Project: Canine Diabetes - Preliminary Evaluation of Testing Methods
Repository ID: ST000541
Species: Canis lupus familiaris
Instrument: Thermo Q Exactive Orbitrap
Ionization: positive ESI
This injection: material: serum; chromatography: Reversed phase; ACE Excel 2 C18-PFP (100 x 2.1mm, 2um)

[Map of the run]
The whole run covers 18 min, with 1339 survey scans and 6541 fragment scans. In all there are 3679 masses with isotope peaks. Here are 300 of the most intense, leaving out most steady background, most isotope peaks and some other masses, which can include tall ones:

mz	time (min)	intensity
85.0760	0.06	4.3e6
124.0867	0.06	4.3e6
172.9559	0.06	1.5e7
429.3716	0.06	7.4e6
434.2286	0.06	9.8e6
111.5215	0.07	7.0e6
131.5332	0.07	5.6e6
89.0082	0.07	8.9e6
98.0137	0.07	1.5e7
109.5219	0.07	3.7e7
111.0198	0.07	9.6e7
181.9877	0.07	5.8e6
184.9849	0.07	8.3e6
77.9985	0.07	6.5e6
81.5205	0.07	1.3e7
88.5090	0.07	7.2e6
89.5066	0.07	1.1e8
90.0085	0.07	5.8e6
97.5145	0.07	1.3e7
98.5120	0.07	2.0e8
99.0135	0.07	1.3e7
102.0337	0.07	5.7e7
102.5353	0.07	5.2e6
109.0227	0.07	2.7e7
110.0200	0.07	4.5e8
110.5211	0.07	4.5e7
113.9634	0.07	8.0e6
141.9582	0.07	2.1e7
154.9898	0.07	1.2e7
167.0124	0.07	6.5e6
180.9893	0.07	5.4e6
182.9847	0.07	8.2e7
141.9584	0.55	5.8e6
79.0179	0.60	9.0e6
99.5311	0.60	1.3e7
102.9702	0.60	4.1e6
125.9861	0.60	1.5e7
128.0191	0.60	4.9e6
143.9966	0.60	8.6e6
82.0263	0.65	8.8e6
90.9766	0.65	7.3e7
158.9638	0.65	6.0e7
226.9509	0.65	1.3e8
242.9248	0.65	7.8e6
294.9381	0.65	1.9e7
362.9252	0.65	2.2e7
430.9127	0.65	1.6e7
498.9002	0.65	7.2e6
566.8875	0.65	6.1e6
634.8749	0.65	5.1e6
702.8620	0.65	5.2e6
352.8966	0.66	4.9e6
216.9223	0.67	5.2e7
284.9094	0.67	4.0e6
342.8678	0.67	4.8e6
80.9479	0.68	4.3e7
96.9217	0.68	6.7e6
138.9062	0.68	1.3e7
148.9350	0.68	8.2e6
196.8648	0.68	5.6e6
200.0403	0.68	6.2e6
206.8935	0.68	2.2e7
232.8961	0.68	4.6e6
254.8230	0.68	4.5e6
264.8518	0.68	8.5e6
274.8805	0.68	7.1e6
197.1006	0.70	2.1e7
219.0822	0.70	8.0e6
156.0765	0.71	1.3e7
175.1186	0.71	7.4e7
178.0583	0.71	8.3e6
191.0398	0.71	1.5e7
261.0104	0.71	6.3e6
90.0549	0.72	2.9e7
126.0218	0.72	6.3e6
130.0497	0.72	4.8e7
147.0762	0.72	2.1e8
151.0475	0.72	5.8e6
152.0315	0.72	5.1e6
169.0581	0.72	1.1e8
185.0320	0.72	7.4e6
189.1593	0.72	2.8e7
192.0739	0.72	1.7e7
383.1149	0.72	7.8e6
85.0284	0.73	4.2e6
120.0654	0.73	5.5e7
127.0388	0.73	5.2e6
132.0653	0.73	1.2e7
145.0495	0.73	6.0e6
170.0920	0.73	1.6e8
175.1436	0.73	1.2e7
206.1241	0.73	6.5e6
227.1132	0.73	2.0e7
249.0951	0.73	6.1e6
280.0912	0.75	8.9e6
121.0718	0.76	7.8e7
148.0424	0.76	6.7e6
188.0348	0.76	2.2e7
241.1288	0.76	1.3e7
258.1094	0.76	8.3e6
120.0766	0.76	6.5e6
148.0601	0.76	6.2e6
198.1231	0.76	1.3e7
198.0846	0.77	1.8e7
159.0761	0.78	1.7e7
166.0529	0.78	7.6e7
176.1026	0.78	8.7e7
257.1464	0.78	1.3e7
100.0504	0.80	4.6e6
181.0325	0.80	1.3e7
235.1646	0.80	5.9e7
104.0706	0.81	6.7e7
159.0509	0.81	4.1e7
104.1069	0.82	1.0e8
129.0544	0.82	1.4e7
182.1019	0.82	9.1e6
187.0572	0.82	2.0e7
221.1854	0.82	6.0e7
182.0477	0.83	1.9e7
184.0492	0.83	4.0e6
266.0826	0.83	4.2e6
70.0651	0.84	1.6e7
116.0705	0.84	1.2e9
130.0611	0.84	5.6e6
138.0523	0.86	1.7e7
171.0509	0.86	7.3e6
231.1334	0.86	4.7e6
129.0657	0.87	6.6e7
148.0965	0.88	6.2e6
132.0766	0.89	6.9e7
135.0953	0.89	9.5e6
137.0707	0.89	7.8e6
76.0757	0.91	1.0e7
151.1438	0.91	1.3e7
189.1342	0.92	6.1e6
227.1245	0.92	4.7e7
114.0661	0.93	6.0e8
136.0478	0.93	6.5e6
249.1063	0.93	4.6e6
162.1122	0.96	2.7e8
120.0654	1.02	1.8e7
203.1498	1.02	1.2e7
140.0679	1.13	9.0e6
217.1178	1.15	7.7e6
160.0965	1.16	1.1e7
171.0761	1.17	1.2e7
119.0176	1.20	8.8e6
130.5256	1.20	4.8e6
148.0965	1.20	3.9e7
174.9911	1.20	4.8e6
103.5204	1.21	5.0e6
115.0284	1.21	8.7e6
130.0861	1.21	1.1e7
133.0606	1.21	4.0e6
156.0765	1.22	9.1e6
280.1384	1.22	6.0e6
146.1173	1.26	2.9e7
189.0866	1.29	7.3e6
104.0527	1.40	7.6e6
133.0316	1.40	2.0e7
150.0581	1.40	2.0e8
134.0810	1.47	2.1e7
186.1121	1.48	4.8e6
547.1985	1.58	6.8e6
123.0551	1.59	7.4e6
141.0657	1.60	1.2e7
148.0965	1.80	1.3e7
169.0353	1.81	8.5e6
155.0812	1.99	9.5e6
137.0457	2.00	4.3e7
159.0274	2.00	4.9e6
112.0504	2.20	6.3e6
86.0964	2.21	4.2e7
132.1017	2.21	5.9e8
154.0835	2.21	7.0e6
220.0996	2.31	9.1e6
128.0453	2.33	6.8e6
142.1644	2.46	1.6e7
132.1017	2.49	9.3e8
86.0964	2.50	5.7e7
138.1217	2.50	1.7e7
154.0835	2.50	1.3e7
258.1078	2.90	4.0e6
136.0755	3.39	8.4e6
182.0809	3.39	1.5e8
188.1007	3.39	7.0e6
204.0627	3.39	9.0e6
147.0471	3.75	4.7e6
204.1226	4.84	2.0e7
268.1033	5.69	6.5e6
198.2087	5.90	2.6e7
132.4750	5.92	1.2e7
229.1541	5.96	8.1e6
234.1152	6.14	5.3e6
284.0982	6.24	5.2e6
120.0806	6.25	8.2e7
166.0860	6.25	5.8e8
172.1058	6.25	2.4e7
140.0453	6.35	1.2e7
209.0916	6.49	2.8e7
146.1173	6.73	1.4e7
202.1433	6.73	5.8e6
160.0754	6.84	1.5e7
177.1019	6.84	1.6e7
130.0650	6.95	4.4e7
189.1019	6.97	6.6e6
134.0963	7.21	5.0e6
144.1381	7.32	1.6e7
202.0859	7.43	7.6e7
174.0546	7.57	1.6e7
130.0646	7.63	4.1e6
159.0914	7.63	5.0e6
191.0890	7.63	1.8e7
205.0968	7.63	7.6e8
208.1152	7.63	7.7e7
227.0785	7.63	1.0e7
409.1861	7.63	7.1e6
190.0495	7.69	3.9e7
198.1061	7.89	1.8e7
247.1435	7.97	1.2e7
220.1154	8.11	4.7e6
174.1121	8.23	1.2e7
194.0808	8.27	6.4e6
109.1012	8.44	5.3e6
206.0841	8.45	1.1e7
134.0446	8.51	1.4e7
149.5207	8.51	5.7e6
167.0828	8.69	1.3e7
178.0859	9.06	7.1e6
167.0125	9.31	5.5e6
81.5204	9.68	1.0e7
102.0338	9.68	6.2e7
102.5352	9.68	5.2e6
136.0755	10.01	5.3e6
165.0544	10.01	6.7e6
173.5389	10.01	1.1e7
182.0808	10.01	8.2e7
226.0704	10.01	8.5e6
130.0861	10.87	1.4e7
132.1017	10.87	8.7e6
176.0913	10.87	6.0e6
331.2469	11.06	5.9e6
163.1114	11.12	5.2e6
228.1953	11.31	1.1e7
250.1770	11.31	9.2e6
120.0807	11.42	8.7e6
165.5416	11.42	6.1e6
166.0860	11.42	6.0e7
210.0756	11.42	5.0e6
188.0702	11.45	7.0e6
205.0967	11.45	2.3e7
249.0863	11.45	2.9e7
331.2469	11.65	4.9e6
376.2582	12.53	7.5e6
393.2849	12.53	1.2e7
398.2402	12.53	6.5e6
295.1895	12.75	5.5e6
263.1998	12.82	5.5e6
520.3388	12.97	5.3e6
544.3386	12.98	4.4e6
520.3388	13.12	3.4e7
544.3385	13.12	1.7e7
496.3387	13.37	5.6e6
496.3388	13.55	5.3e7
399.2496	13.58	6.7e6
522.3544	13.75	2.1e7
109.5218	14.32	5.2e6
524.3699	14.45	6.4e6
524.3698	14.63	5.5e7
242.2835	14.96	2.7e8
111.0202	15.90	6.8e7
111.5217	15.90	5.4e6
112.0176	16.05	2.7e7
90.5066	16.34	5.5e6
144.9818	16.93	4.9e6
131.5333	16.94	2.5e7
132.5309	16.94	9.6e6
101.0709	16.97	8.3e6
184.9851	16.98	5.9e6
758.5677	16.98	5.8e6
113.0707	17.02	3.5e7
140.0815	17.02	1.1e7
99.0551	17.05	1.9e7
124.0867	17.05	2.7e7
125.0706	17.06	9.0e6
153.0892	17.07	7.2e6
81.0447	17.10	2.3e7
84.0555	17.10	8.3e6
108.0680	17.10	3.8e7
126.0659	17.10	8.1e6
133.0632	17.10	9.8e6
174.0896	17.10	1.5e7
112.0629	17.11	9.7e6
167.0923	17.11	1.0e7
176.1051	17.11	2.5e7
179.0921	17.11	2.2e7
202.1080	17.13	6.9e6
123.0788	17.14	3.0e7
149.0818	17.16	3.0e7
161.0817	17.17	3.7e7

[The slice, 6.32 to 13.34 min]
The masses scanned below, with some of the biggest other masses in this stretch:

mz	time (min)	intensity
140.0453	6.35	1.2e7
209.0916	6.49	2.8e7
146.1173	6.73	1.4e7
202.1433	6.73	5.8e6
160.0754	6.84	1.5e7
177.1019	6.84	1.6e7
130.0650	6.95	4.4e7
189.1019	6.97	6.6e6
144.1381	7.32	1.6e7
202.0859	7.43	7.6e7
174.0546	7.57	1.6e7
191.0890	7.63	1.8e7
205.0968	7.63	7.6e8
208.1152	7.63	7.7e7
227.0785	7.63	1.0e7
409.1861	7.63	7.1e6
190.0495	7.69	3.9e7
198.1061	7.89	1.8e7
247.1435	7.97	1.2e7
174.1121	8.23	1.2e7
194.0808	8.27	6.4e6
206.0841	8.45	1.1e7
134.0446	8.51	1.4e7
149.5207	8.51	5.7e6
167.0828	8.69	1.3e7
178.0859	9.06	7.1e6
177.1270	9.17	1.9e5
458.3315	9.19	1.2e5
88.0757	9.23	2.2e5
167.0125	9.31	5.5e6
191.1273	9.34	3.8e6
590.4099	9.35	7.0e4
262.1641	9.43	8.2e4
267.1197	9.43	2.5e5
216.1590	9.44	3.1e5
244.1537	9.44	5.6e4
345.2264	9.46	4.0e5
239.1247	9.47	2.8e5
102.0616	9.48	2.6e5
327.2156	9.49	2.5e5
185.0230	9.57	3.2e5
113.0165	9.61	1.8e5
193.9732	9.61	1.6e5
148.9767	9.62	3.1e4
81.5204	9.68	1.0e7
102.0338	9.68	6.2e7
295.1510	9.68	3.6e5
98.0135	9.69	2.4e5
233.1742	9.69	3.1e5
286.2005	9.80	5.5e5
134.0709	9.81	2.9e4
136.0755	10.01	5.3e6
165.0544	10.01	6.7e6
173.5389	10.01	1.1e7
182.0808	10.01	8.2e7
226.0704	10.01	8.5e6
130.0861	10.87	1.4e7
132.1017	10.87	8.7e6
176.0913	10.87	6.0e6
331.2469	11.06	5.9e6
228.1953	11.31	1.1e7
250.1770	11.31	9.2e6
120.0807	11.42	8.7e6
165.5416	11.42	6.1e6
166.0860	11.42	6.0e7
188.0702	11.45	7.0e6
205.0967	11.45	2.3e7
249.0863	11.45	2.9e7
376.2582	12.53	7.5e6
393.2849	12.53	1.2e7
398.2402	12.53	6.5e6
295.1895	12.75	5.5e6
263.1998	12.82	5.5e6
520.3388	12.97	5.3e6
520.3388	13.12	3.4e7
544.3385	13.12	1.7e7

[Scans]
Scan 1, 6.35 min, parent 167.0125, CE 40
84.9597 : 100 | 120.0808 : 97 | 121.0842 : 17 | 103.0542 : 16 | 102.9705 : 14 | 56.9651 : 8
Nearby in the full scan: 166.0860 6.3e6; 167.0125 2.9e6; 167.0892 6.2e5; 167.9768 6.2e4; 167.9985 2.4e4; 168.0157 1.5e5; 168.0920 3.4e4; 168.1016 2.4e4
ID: Probably not a sample metabolite as such: calcium adduct ion, CaC5H7N2O2+. Confidence 0.86.

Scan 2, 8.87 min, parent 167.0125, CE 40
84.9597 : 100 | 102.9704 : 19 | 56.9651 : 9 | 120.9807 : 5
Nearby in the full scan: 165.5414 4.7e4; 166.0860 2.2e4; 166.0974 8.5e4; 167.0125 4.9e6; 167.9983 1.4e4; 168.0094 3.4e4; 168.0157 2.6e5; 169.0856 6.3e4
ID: Likely inorganic or metal-containing ion. Confidence 0.80.

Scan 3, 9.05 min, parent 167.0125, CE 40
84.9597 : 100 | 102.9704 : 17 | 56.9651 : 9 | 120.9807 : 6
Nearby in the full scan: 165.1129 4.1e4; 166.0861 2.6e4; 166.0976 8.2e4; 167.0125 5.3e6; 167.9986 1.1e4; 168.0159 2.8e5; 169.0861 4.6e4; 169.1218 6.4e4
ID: Likely inorganic or metal-containing ion. Confidence 0.80.

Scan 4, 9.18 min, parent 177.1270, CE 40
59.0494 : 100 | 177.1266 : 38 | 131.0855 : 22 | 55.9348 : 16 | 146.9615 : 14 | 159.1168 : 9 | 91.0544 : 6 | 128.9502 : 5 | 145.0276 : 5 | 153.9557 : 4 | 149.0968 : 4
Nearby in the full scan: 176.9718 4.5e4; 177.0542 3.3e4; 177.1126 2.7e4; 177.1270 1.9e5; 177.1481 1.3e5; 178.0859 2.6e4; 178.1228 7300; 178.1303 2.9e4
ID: Fragment formulas: 131.0855 C10H11+, 59.0494 C3H7O+. Composition C12H17O+; not identified further. Confidence 0.99.

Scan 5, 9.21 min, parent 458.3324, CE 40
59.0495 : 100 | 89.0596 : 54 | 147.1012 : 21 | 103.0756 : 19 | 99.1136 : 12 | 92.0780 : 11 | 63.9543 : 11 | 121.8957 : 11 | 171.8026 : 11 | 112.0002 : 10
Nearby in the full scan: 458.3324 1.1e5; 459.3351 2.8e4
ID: Fragments: 147.1012 C7H15O3+, 103.0756 C5H11O2+, 89.0596 C4H9O2+, 59.0495 C3H7O+. Ion C21H48NO9+, likely [M+NH4]+ of C21H44O9; structure open. Confidence 0.92. Class: Organooxygen compounds.
Candidates for C21H44O9 [M+NH4]+, with the chance of each:
- CCCCOCCOCCOCCOCCOCCOCCOCCOCCOC: 17%
- none of these: 83%

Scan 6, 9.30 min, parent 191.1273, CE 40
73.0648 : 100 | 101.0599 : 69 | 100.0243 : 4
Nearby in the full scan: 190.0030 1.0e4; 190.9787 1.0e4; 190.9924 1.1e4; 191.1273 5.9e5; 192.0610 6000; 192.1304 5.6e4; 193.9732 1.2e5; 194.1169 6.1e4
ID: Ion C9H19O4+, likely [M+H]+ of C9H18O4; structure open. Confidence 0.93.
Candidates for C9H18O4 [M+H]+, with the chance of each:
- 1-(1-methoxypropan-2-yloxy)propan-2-yl acetate, COCC(C)OCC(C)OC(C)=O: 35%
- none of these: 65%

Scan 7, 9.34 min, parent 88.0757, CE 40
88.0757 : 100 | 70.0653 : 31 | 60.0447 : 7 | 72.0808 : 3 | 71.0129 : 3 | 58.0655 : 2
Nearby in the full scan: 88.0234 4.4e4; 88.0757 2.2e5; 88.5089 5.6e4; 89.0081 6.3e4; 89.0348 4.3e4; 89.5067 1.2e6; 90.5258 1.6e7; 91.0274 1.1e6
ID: Fragments: 70.0653 C4H8N+, 60.0447 C2H6NO+, 58.0655 C3H8N+. Ion C4H10NO+, likely [M+H]+ of C4H9NO; structure open. Confidence 0.81.

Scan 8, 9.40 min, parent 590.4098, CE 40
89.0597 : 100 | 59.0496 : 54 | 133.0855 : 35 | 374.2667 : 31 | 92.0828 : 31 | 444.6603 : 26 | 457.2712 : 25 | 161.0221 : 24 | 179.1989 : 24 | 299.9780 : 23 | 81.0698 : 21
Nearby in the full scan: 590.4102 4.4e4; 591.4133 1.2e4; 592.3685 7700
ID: Not annotated.

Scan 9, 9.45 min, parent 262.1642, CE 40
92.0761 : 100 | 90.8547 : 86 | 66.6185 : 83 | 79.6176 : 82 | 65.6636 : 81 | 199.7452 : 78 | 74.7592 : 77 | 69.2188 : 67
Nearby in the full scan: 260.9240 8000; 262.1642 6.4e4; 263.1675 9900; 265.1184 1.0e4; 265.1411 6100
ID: Best ion formula, uncertain: C12H24NO5+. This scan alone may not settle the call. Some main peaks are unassigned, so the spectrum may be mixed.

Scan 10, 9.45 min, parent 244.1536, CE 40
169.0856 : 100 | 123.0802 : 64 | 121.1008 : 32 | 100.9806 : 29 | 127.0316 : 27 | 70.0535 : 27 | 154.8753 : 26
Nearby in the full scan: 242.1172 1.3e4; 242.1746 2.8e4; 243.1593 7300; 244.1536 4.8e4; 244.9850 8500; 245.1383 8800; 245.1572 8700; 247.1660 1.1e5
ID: Assigned ions: 169.0856 C9H13O3+, 123.0802 C8H11O+, 121.1008 C9H13+. Composition C12H22NO4+; not identified further. Confidence 0.95.

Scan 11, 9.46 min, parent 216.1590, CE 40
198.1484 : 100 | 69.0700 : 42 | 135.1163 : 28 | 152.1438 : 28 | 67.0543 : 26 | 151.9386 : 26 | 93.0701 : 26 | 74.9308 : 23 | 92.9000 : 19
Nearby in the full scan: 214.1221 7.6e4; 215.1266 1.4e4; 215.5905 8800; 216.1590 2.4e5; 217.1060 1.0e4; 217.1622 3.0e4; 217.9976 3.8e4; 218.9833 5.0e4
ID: Assigned ions: 198.1484 C11H20NO2+, 69.0700 C5H9+. Ion C11H22NO3+, likely [M+H]+ of C11H21NO3; structure open. Confidence 0.94.
Candidates for C11H21NO3 [M+H]+, with the chance of each:
- 11-amino-11-oxoundecanoic acid, NC(=O)CCCCCCCCCC(=O)O (in silico): 12%
- none of these: 88%

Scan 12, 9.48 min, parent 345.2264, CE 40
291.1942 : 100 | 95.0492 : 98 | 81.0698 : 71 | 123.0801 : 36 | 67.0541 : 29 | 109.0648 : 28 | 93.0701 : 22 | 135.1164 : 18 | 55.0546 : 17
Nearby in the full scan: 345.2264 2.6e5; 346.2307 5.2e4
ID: Precursor loses 3 H2O to 291.1942. Peaks explained: 123.0801 C8H11O+, 109.0648 C7H9O+, 95.0492 C6H7O+, 93.0701 C7H9+, 81.0698 C6H9+, 67.0541 C5H7+. Composition C18H33O6+; not identified further. Confidence 0.98.

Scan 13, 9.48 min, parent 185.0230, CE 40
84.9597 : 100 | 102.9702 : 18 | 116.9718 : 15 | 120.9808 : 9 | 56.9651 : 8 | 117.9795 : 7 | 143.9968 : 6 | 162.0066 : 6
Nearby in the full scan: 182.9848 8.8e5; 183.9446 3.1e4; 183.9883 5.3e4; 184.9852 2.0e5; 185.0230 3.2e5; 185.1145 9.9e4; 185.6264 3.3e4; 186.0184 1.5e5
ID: Probably not a sample metabolite as such: calcium adduct ion, CaC5H9N2O3+. Confidence 0.93. The spectrum may be mixed.

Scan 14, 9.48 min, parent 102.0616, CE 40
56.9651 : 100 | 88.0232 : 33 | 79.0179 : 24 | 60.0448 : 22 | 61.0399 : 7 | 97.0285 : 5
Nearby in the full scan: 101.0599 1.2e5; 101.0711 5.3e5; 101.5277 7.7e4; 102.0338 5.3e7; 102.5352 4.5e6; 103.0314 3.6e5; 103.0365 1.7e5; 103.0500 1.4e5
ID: Unassigned. The spectrum may be mixed.

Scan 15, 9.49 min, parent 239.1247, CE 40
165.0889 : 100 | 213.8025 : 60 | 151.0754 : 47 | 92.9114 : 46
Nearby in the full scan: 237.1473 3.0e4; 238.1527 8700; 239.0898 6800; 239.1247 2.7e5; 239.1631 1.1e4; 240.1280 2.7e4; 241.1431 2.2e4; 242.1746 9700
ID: Fragments: 165.0889 C8H14NaO2+, 151.0754 C9H11O2+. Best ion formula, uncertain: C11H20NaO4+. Confidence 0.68.

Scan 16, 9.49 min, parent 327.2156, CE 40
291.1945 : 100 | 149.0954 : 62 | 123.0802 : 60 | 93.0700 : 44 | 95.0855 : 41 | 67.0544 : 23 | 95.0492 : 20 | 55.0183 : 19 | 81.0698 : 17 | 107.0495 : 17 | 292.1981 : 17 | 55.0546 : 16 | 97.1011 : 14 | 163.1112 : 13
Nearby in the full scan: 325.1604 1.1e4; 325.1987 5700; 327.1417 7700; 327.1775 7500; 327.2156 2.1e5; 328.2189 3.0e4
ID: Precursor loses 2 H2O to 291.1945. Assigned ions: 291.1945 C18H27O3+, 149.0954 C10H13O+, 123.0802 C8H11O+, 95.0855 C7H11+, 93.0700 C7H9+, 67.0544 C5H7+. Ion C18H31O5+, likely [M+H]+ of C18H30O5; structure open. Confidence 0.71.

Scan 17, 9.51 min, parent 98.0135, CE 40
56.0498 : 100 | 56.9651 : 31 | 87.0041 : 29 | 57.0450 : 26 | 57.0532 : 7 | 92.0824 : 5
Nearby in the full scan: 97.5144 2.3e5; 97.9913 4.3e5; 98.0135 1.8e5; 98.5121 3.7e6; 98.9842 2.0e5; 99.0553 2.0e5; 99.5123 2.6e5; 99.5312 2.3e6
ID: Unknown. The spectrum may be mixed.

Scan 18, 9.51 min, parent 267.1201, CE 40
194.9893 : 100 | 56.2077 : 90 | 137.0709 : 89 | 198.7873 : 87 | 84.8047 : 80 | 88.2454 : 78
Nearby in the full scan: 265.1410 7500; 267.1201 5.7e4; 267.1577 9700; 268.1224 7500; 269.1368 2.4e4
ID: Best ion formula, uncertain: C12H20NaO5+. Another ion of the same compound would help confirm this. Some main peaks are unassigned, so the spectrum may be mixed.

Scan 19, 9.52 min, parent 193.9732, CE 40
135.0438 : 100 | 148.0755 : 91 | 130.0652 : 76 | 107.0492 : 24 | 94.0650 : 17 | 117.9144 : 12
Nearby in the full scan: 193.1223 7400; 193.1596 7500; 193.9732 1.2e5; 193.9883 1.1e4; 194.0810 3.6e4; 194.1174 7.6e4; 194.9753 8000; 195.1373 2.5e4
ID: Not annotated. The spectrum may be mixed.

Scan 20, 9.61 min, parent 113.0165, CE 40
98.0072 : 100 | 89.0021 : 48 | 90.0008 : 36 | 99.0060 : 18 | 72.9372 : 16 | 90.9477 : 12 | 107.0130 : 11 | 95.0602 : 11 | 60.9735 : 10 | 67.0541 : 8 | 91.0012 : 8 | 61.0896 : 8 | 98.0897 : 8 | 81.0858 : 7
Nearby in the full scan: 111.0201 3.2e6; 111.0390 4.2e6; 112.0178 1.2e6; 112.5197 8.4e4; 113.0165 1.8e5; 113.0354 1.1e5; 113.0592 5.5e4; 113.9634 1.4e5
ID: No confident match or formula. The spectrum may be mixed.

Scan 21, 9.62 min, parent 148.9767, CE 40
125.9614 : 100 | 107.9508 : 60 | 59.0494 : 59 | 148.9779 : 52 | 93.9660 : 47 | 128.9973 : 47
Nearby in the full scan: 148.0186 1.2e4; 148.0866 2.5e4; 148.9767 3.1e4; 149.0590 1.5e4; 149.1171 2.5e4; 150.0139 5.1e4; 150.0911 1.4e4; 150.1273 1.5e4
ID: Likely inorganic or metal-containing ion. Confidence 0.65. The spectrum may be mixed.

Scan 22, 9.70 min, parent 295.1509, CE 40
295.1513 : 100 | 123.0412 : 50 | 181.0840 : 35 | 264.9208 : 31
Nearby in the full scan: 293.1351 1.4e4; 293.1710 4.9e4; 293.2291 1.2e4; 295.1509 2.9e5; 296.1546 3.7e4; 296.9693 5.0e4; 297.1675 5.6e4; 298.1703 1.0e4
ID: Assigned ions: 181.0840 C8H14NaO3+, 123.0412 C5H8NaO2+. Best ion formula, uncertain: C14H24NaO5+. Confidence 0.59.

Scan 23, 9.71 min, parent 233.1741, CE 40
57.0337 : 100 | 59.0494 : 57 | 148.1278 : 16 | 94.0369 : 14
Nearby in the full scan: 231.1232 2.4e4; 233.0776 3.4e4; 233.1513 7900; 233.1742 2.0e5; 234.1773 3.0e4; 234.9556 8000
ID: Assigned product ions: 59.0494 C3H7O+, 57.0337 C3H5O+. Composition C12H25O4+; not identified further. Confidence 0.98.

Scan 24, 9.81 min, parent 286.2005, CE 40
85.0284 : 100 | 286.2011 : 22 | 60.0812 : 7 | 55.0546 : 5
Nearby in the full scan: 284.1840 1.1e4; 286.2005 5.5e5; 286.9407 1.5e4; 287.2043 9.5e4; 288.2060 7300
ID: Fragments: 85.0284 C4H5O2+, 60.0812 C3H10N+, 55.0546 C4H7+. Composition C15H28NO4+; not identified further. Confidence 1.00. Class: Fatty Acyls.

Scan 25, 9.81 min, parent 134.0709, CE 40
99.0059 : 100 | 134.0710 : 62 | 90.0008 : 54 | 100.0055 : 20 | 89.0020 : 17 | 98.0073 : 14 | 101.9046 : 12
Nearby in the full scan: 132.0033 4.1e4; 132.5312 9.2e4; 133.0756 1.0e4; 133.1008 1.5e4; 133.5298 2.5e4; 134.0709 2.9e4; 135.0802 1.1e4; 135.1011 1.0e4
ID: Best ion formula, uncertain: C7H8N3+. This scan alone may not settle the call. Some main peaks are unassigned, so the spectrum may be mixed.

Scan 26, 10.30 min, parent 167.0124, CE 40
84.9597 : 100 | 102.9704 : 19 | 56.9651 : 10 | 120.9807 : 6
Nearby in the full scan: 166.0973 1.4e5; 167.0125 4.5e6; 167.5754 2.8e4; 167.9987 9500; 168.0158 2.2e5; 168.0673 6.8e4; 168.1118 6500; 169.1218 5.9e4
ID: Likely inorganic or metal-containing ion. Confidence 0.80.

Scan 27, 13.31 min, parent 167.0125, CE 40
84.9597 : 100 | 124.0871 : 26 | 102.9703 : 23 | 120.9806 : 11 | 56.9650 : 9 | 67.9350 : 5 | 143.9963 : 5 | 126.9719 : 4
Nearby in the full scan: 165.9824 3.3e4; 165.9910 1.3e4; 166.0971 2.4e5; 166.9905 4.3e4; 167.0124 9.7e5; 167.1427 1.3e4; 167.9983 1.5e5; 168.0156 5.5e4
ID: Likely inorganic or metal-containing ion. Confidence 0.80.

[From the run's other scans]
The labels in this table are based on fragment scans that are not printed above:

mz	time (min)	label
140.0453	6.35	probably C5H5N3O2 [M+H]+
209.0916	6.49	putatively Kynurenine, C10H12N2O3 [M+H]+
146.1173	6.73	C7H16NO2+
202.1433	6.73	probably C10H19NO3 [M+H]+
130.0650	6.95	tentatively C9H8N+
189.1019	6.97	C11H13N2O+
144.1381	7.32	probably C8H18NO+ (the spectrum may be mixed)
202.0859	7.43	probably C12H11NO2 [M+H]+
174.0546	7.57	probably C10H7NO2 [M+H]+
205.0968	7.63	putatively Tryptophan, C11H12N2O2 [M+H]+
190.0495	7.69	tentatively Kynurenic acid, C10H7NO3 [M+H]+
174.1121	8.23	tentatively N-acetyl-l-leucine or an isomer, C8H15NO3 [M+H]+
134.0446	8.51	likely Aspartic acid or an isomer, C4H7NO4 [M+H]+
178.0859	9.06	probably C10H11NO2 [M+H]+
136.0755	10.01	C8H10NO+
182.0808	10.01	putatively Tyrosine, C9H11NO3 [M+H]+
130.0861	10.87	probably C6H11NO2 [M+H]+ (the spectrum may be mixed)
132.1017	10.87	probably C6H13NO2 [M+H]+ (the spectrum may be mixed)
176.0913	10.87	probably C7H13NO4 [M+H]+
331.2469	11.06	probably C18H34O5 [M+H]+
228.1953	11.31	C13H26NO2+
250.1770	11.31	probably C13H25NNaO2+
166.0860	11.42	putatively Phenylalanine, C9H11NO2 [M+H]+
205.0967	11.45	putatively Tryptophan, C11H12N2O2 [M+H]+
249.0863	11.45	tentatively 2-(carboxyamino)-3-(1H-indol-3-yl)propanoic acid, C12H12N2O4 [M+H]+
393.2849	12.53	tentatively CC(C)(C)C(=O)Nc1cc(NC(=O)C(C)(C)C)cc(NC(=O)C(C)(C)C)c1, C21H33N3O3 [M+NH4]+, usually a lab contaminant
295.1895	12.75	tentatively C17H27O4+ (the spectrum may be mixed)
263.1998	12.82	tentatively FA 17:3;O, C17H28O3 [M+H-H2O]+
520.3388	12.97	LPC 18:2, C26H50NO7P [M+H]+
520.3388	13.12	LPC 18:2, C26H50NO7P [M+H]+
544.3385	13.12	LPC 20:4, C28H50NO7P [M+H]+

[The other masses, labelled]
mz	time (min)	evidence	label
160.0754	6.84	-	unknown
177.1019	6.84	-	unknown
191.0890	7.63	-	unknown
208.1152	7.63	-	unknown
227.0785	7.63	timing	probably [M+Na]+ of the molecule that gives 205.0968 (putatively Tryptophan)
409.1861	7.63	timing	probably [2M+H]+ of the molecule that gives 205.0968 (putatively Tryptophan)
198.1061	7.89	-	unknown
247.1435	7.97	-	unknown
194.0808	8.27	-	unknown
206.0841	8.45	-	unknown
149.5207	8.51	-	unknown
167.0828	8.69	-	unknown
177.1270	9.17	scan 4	C12H17O+
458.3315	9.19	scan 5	probably C21H44O9 [M+NH4]+
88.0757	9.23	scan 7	probably C4H9NO [M+H]+
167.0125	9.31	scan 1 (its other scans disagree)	probably a calcium adduct ion
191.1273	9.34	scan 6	probably C9H18O4 [M+H]+
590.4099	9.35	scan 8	unknown
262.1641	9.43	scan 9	tentatively C12H24NO5+ (the spectrum may be mixed)
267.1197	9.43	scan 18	tentatively C12H20NaO5+ (the spectrum may be mixed)
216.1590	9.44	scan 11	probably C11H21NO3 [M+H]+
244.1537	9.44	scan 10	C12H22NO4+
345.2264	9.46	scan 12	C18H33O6+
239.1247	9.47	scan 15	tentatively C11H20NaO4+
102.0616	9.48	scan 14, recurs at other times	unknown (perhaps background, or a peak's tail)
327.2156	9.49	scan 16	probably C18H30O5 [M+H]+
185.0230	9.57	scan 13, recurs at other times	probably a calcium adduct ion (perhaps background, or a peak's tail)
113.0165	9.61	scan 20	unknown
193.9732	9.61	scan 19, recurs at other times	unknown (perhaps background, or a peak's tail)
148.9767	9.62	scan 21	probably an inorganic or metal-containing ion
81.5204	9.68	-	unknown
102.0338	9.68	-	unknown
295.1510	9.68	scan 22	tentatively C14H24NaO5+
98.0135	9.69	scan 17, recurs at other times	unknown (perhaps background, or a peak's tail)
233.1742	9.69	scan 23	C12H25O4+
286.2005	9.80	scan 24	C15H28NO4+
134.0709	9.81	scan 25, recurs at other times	tentatively C7H8N3+ (the spectrum may be mixed) (perhaps background, or a peak's tail)
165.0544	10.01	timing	probably [M+H-NH3]+ of the molecule that gives 182.0808 (putatively Tyrosine)
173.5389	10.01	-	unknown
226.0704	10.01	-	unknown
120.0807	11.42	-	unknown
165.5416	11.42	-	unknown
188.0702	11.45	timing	probably [M+H-NH3]+ of the molecule that gives 205.0967 (putatively Tryptophan)
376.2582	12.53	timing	probably [M+H]+ of the molecule that gives 393.2849 (C21H33N3O3), usually a lab contaminant
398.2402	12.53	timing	probably [M+Na]+ of the molecule that gives 393.2849 (C21H33N3O3), usually a lab contaminant

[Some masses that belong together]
- At 7.63 min, 3 masses probably come from one molecule, putatively Tryptophan (C11H12N2O2): 205.0968 [M+H]+, 227.0785 [M+Na]+ and 409.1861 [2M+H]+.
- At 10.01 min, 2 masses probably come from one molecule, putatively Tyrosine (C9H11NO3): 182.0808 [M+H]+ and 165.0544 [M+H-NH3]+.
- At 11.45 min, 2 masses probably come from one molecule, putatively Tryptophan (C11H12N2O2): 205.0967 [M+H]+ and 188.0702 [M+H-NH3]+.
- At 12.53 min, 3 masses probably come from one molecule, tentatively CC(C)(C)C(=O)Nc1cc(NC(=O)C(C)(C)C)cc(NC(=O)C(C)(C)C)c1 (C21H33N3O3), usually a lab contaminant: 393.2849 [M+NH4]+, 376.2582 [M+H]+ and 398.2402 [M+Na]+.